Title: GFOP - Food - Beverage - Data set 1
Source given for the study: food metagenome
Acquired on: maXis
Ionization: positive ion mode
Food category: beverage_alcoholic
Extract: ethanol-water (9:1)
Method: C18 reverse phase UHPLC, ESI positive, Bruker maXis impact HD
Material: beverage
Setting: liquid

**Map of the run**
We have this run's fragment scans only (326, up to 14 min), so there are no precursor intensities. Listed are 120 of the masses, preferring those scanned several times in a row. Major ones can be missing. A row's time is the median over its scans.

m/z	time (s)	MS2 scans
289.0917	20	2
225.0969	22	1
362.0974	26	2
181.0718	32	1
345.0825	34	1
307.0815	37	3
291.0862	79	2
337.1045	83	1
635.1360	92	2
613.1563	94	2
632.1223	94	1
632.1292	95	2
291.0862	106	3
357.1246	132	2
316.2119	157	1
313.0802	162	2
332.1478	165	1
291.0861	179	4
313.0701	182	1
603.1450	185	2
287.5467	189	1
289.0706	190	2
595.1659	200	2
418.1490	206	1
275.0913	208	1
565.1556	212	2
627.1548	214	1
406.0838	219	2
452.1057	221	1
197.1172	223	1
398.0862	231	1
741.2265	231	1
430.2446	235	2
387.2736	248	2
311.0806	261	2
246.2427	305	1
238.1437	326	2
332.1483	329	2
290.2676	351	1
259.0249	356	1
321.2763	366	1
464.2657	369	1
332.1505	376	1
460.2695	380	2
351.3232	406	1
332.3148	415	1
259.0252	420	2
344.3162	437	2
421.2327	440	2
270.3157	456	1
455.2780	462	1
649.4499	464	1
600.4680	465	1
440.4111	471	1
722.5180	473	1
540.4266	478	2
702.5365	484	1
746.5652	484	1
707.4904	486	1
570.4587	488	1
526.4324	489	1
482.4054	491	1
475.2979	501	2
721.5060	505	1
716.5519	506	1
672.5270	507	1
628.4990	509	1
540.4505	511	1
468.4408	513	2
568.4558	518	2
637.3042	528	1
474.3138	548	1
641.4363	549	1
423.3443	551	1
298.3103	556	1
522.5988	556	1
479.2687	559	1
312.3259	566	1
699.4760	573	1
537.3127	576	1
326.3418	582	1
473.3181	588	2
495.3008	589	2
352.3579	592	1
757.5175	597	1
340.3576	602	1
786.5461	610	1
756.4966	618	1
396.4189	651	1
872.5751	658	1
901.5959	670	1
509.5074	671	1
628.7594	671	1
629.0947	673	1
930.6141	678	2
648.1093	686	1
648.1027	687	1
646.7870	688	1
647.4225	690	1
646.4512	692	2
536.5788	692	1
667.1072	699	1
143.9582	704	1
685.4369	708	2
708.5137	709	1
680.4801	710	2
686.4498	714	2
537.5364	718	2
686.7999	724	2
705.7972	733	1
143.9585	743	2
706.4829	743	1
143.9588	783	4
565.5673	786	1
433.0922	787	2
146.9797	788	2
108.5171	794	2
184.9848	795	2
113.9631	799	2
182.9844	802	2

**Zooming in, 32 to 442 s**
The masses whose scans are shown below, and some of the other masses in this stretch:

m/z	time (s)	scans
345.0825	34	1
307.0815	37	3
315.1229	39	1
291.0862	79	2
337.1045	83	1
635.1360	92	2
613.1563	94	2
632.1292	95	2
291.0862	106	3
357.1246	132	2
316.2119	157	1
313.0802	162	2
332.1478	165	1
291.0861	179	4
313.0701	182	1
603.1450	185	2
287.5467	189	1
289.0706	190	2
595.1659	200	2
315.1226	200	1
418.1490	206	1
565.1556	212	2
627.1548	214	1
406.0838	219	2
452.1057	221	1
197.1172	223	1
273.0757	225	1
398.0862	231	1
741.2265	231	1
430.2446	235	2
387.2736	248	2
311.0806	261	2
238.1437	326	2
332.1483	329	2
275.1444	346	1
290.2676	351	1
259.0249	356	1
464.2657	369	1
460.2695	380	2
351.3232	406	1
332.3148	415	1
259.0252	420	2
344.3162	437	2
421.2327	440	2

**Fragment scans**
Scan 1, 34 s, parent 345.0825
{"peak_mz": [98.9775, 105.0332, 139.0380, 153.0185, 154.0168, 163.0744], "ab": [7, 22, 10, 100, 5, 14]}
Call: Tentatively Theogallin, O=C(OC1CC(O)(C(=O)O)CC(O)C1O)c1cc(O)c(O)c(O)c1 or a related isomer (C14H16O10, [M+H]+). (p = 0.62).
Peaks:
  m/z 163.0744 C10H11O2+
  m/z 153.0185 C7H5O4+
  m/z 139.0380 C7H7O3+
  m/z 105.0332 C7H5O+
Candidates, with the chance of each:
  Theogallin, O=C(OC1CC(O)(C(=O)O)CC(O)C1O)c1cc(O)c(O)c(O)c1 as [M+H]+: 0.46
  4-O-Galloylquinic acid, O=C(OC1C(O)CC(O)(C(=O)O)CC1O)c1cc(O)c(O)c(O)c1 as [M+H]+: 0.15
  O=C(OC1(C(=O)O)CC(O)C(O)C(O)C1)c1cc(O)c(O)c(O)c1 as [M+H]+: 0.08
  O=C(OCC1OC(O)(CO)C(O)C(O)C1O)c1cc(O)c(O)c(O)c1 as [M+H-H2O]+: 0.05
  something else: 0.26

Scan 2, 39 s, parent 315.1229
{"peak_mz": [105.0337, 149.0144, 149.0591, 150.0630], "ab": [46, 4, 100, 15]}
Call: [M+H]+ of C18H18O5; probably Diethylene glycol dibenzoate, O=C(OCCOCCOC(=O)c1ccccc1)c1ccccc1 or a near isomer. (p = 0.89).
Peaks:
  m/z 149.0591 C9H9O2+
  m/z 105.0337 C7H5O+
Candidates for C18H18O5 [M+H]+, with the chance of each:
  Diethylene glycol dibenzoate, O=C(OCCOCCOC(=O)c1ccccc1)c1ccccc1: 0.42
  something else: 0.58

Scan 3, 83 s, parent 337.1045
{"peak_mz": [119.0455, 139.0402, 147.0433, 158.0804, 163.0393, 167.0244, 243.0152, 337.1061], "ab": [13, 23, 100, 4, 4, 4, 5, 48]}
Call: Likely Diethylene glycol dibenzoate, O=C(OCCOCCOC(=O)c1ccccc1)c1ccccc1 (C18H18O5, [M+Na]+). Another ion of the same compound would help confirm this. (p = 0.79).
Peaks:
  m/z 337.1061 C18H18NaO5+ (precursor)
  m/z 163.0393 C9H7O3+
  m/z 147.0433 C9H7O2+
  m/z 119.0455 C6H8NaO+

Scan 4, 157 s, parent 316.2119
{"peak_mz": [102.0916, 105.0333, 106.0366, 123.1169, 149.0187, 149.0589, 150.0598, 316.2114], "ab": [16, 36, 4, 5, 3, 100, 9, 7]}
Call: Ion C16H30NO5+, likely [M+H]+ of C16H29NO5; structure open. A better scan would help confirm this. (p = 0.85).
Peaks:
  m/z 316.2114 C16H30NO5+ (precursor)
  m/z 149.0589 C9H9O2+
  m/z 123.1169 C9H15+
  m/z 105.0333 C7H5O+
  m/z 102.0916 C5H12NO+
Candidates for C16H29NO5 [M+H]+, with the chance of each:
  COC(=O)CCC(=O)OCCN1C(C)(C)CC(O)CC1(C)C: 0.09
  CC1(C)CC(OC(=O)CCCC(=O)O)CC(C)(C)N1CCO (in silico): 0.03
  something else: 0.88

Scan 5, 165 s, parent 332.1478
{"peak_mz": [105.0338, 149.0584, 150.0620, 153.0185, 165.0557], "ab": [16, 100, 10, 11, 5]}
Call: Tentatively Diethylene glycol dibenzoate, O=C(OCCOCCOC(=O)c1ccccc1)c1ccccc1 or a related isomer (C18H18O5, [M+NH4]+). (p = 0.57).
Peaks:
  m/z 153.0185 C7H5O4+
  m/z 149.0584 C9H9O2+
  m/z 105.0338 C7H5O+
Candidates for C18H18O5 [M+NH4]+, with the chance of each:
  Diethylene glycol dibenzoate, O=C(OCCOCCOC(=O)c1ccccc1)c1ccccc1: 0.28
  something else: 0.72

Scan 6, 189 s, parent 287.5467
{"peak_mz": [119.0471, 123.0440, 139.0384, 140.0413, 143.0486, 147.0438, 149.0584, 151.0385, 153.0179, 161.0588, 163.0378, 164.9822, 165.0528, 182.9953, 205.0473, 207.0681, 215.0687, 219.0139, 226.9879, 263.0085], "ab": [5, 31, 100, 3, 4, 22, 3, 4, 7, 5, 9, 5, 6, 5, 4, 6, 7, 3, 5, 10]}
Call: Not annotated.

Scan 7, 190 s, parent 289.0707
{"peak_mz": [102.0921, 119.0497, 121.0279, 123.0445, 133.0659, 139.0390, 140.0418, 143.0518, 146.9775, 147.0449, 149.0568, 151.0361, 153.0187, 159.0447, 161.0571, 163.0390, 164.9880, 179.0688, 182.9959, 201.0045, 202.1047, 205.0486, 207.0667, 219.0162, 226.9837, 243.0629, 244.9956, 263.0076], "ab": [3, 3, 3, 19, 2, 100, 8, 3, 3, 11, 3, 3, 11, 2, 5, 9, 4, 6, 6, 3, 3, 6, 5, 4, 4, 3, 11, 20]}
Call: Ion formula probably C15H13O6+. Another ion of the same compound would help confirm this. (p = 0.63).
Peaks:
  m/z 205.0486 C11H9O4+ (loss of C4H4O2)
  m/z 163.0390 C9H7O3+
  m/z 153.0187 C7H5O4+
  m/z 139.0390 C7H7O3+
  m/z 123.0445 C7H7O2+

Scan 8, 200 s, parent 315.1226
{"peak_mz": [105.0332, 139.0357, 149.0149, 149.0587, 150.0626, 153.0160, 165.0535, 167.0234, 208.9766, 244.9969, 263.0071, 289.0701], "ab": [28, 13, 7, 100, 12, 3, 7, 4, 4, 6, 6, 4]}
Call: Likely Diethylene glycol dibenzoate, O=C(OCCOCCOC(=O)c1ccccc1)c1ccccc1 (C18H18O5, [M+H]+). A better scan would help confirm this. (p = 0.77).
Peaks:
  m/z 165.0535 C9H9O3+ (*OCCOC(=O)c1ccccc1)
  m/z 149.0587 C9H9O2+ (*CCOC(=O)c1ccccc1)
  m/z 105.0332 C7H5O+ benzoyl
Candidates for C18H18O5 [M+H]+, with the chance of each:
  Diethylene glycol dibenzoate, O=C(OCCOCCOC(=O)c1ccccc1)c1ccccc1: 0.77
  something else: 0.23

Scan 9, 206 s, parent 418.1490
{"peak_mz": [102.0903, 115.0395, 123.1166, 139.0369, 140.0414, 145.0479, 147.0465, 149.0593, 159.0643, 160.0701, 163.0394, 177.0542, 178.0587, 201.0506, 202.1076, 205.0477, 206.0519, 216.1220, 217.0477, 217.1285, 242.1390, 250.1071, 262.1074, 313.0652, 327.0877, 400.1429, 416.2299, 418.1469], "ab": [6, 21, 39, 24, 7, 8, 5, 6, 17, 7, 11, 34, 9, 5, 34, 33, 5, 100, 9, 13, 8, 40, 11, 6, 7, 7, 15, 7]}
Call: [M+H]+ of C21H23NO8; probably CCN1C(=O)CCC1c1c(O)cc(O)c2c1OC(c1cc(O)c(O)c(O)c1)C(O)C2 or a near isomer. (p = 0.85). Likely class: Flavonoids.
Peaks:
  m/z 418.1469 C21H24NO8+ (precursor)
  m/z 262.1074 C14H16NO4+
  m/z 250.1071 C13H16NO4+
  m/z 216.1220 C10H18NO4+
  m/z 202.1076 C9H16NO4+
  m/z 177.0542 C10H9O3+
  m/z 163.0394 C9H7O3+
  m/z 159.0643 C7H11O4+
  m/z 149.0593 C9H9O2+
  m/z 123.1166 C9H15+
  m/z 115.0395 C5H7O3+
  m/z 102.0903 C5H12NO+
Candidates for C21H23NO8 [M+H]+, with the chance of each:
  CCN1C(=O)CCC1c1c(O)cc(O)c2c1OC(c1cc(O)c(O)c(O)c1)C(O)C2: 0.30
  something else: 0.70

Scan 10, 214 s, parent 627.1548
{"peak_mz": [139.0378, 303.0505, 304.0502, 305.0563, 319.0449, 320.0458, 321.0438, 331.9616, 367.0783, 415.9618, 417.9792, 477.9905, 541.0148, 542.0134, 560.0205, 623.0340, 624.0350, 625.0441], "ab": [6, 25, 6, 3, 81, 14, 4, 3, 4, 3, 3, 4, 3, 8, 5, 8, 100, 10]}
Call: Composition C27H31O17+; not identified further.

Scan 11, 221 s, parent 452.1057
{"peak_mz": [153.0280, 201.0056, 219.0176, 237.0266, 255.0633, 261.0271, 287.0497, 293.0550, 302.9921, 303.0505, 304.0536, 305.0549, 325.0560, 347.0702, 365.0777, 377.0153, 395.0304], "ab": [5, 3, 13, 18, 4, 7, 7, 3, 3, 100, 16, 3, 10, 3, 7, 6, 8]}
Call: Ranked ion formulas (unconfirmed): C15H23N3O11P+ 0.09.

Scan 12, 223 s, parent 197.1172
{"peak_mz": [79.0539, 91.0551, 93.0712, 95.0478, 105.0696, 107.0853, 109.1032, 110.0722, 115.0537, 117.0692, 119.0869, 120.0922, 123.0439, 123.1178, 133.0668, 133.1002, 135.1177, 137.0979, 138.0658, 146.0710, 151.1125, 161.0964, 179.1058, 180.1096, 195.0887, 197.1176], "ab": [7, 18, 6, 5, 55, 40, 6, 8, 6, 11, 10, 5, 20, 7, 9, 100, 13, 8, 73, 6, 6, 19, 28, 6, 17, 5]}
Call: Likely Loliolide, CC1(C)CC(O)CC2(C)OC(=O)C=C12 (C11H16O3, [M+H]+). (p = 0.84).
Peaks:
  m/z 197.1176 C11H17O3+ (precursor)
  m/z 179.1058 C11H15O2+ (loss of H2O)
  m/z 161.0964 C11H13O+ (loss of 2 H2O)
  m/z 133.1002 C10H13+ (loss of CH2O2 + H2O)
  m/z 123.0439 C7H7O2+ (loss of C4H10O)
  m/z 117.0692 C9H9+
  m/z 115.0537 C9H7+
  m/z 107.0853 C8H11+ (loss of C3H6O3)
  m/z 105.0696 C8H9+ (loss of C3H8O3)
  m/z 79.0539 C6H7+
Candidates for C11H16O3 [M+H]+, with the chance of each:
  Loliolide, CC1(C)CC(O)CC2(C)OC(=O)C=C12: 0.84
  something else: 0.16

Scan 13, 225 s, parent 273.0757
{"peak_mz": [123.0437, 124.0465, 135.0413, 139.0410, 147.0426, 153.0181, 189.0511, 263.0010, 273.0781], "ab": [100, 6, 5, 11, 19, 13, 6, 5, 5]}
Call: Ion C15H13O5+, likely [M+H]+ of C15H12O5; structure open. A better scan would help confirm this. (p = 0.74).
Peaks:
  m/z 273.0781 C15H13O5+ (precursor)
  m/z 153.0181 C7H5O4+
  m/z 123.0437 C7H7O2+

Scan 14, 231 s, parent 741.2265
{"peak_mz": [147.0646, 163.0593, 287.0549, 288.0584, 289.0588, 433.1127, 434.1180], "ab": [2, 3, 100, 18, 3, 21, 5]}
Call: Ion C33H41O19+, likely [M+H]+ of C33H40O19; structure open. (p = 1.00). Likely class: Flavonoids.
Peaks:
  m/z 433.1127 C21H21O10+
  m/z 287.0549 C15H11O6+
Candidates for C33H40O19 [M+H]+, with the chance of each:
  CC1OC(Oc2cc(O)c3c(=O)c(OC4OC(C)C(O)C(O)C4OC4OC(CO)C(O)C(O)C4O)c(-c4ccc(O)cc4)oc3c2)C(O)C(O)C1O: 0.13
  CC1OC(Oc2cc(O)c3c(=O)c(OC4OC(C)C(OC5OC(CO)C(O)C(O)C5O)C(O)C4O)c(-c4ccc(O)cc4)oc3c2)C(O)C(O)C1O: 0.13
  Kaempferol-3-Glucoside-2''-Rhamnoside-7-Rhamnoside, CC1OC(Oc2cc(O)c3c(=O)c(OC4OC(CO)C(O)C(O)C4OC4OC(C)C(O)C(O)C4O)c(-c4ccc(O)cc4)oc3c2)C(O)C(O)C1O: 0.08
  CC1OC(Oc2c(-c3ccc(O)cc3)oc3cc(OC4OC(CO)C(O)C(O)C4OC4OC(C)C(O)C(O)C4O)cc(O)c3c2=O)C(O)C(O)C1O: 0.08
  something else: 0.58

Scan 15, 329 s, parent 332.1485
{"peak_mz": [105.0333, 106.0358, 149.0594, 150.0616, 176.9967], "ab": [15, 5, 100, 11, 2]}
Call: Tentatively Diethylene glycol dibenzoate, O=C(OCCOCCOC(=O)c1ccccc1)c1ccccc1 or a related isomer (C18H18O5, [M+NH4]+). (p = 0.57).
Peaks:
  m/z 149.0594 C9H9O2+
  m/z 105.0333 C7H5O+
Candidates for C18H18O5 [M+NH4]+, with the chance of each:
  Diethylene glycol dibenzoate, O=C(OCCOCCOC(=O)c1ccccc1)c1ccccc1: 0.28
  something else: 0.72

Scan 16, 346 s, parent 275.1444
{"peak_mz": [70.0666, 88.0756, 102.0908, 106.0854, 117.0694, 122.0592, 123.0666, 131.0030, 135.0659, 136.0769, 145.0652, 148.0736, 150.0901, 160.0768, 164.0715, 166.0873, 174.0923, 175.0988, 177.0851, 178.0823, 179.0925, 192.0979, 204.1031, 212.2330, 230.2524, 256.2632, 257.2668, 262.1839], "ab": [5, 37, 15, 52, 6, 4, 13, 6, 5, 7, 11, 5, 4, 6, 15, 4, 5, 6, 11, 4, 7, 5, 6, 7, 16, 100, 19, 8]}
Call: Small ions: 117.0694 C9H9+, 106.0854 C4H12NO2+.

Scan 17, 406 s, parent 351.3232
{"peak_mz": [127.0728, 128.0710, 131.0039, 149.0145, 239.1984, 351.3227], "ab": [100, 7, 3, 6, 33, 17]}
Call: Ion C19H39N6+, likely [M+H]+ of C19H38N6; structure open. A better scan would help confirm this. (p = 0.79).
Candidates for C19H38N6 [M+H]+, with the chance of each:
  CC(C)(C)CC(C)(C)Nc1nc(N)nc(NC(C)(C)CC(C)(C)C)n1 (in silico): 0.11
  CCC(C)(C)C(C)(C)N(c1nc(N)nc(N)n1)C(C)(C)C(C)(C)CC: 0.04
  something else: 0.85

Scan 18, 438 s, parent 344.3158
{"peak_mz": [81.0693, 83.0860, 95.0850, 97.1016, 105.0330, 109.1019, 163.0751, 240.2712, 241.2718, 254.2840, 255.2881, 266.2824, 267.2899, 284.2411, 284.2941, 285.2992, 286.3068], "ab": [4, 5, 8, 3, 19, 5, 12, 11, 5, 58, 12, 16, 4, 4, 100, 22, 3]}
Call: A weak lead: Cer 20:0;O2, C20H41NO3, [M+H]+. (p = 0.62).
Peaks:
  m/z 284.2941 C18H38NO+ (loss of C2H4O2)
  m/z 254.2840 C17H36N+ (loss of C3H6O3)
  m/z 109.1019 C8H13+
  m/z 95.0850 C7H11+
  m/z 83.0860 C6H11+
  m/z 81.0693 C6H9+

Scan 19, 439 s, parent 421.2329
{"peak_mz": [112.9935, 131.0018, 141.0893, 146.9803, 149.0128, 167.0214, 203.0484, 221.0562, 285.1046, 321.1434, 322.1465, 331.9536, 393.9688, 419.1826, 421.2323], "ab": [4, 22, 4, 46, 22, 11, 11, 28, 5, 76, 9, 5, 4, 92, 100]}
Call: Composition C18H39NaO7P+; not identified further. A better scan would help confirm this.

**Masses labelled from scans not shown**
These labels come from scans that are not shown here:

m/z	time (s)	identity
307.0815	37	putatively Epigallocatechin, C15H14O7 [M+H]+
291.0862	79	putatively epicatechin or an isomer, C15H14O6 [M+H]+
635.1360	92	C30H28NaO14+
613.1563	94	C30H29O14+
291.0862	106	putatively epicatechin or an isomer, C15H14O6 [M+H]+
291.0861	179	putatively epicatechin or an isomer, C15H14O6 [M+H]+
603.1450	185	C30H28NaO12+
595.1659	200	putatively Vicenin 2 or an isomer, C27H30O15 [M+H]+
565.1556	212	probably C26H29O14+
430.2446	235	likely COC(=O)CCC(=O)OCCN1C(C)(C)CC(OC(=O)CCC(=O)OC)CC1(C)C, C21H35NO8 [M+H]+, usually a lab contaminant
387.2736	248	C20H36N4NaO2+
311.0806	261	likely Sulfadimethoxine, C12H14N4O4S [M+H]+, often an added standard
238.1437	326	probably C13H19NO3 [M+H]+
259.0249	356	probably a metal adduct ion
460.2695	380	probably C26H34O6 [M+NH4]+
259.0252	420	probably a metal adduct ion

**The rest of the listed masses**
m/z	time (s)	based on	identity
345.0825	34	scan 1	tentatively Theogallin or an isomer, C14H16O10 [M+H]+
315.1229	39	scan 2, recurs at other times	likely Diethylene glycol dibenzoate or an isomer, C18H18O5 [M+H]+, usually a lab contaminant (perhaps background, or a peak's tail)
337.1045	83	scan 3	likely Diethylene glycol dibenzoate, C18H18O5 [M+Na]+, usually a lab contaminant
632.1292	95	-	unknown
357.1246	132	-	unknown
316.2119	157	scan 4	probably C16H29NO5 [M+H]+
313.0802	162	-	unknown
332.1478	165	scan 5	tentatively Diethylene glycol dibenzoate or an isomer, C18H18O5 [M+NH4]+, usually a lab contaminant
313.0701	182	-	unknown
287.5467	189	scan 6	unknown
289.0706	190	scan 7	tentatively C15H13O6+
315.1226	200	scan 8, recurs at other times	likely Diethylene glycol dibenzoate, C18H18O5 [M+H]+, usually a lab contaminant (perhaps background, or a peak's tail)
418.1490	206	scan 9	likely CCN1C(=O)CCC1c1c(O)cc(O)c2c1OC(c1cc(O)c(O)c(O)c1)C(O)C2 or an isomer, C21H23NO8 [M+H]+
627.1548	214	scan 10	probably C27H31O17+
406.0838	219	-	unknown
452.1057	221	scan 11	unknown
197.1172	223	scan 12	likely Loliolide, C11H16O3 [M+H]+
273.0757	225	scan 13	probably C15H12O5 [M+H]+
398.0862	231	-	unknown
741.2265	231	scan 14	probably C33H40O19 [M+H]+
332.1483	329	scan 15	tentatively Diethylene glycol dibenzoate or an isomer, C18H18O5 [M+NH4]+, usually a lab contaminant
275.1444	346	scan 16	unknown
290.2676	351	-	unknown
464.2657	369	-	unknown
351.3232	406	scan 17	probably C19H38N6 [M+H]+
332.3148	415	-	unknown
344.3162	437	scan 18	tentatively Cer 20:0;O2, C20H41NO3 [M+H]+
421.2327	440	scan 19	probably C18H39NaO7P+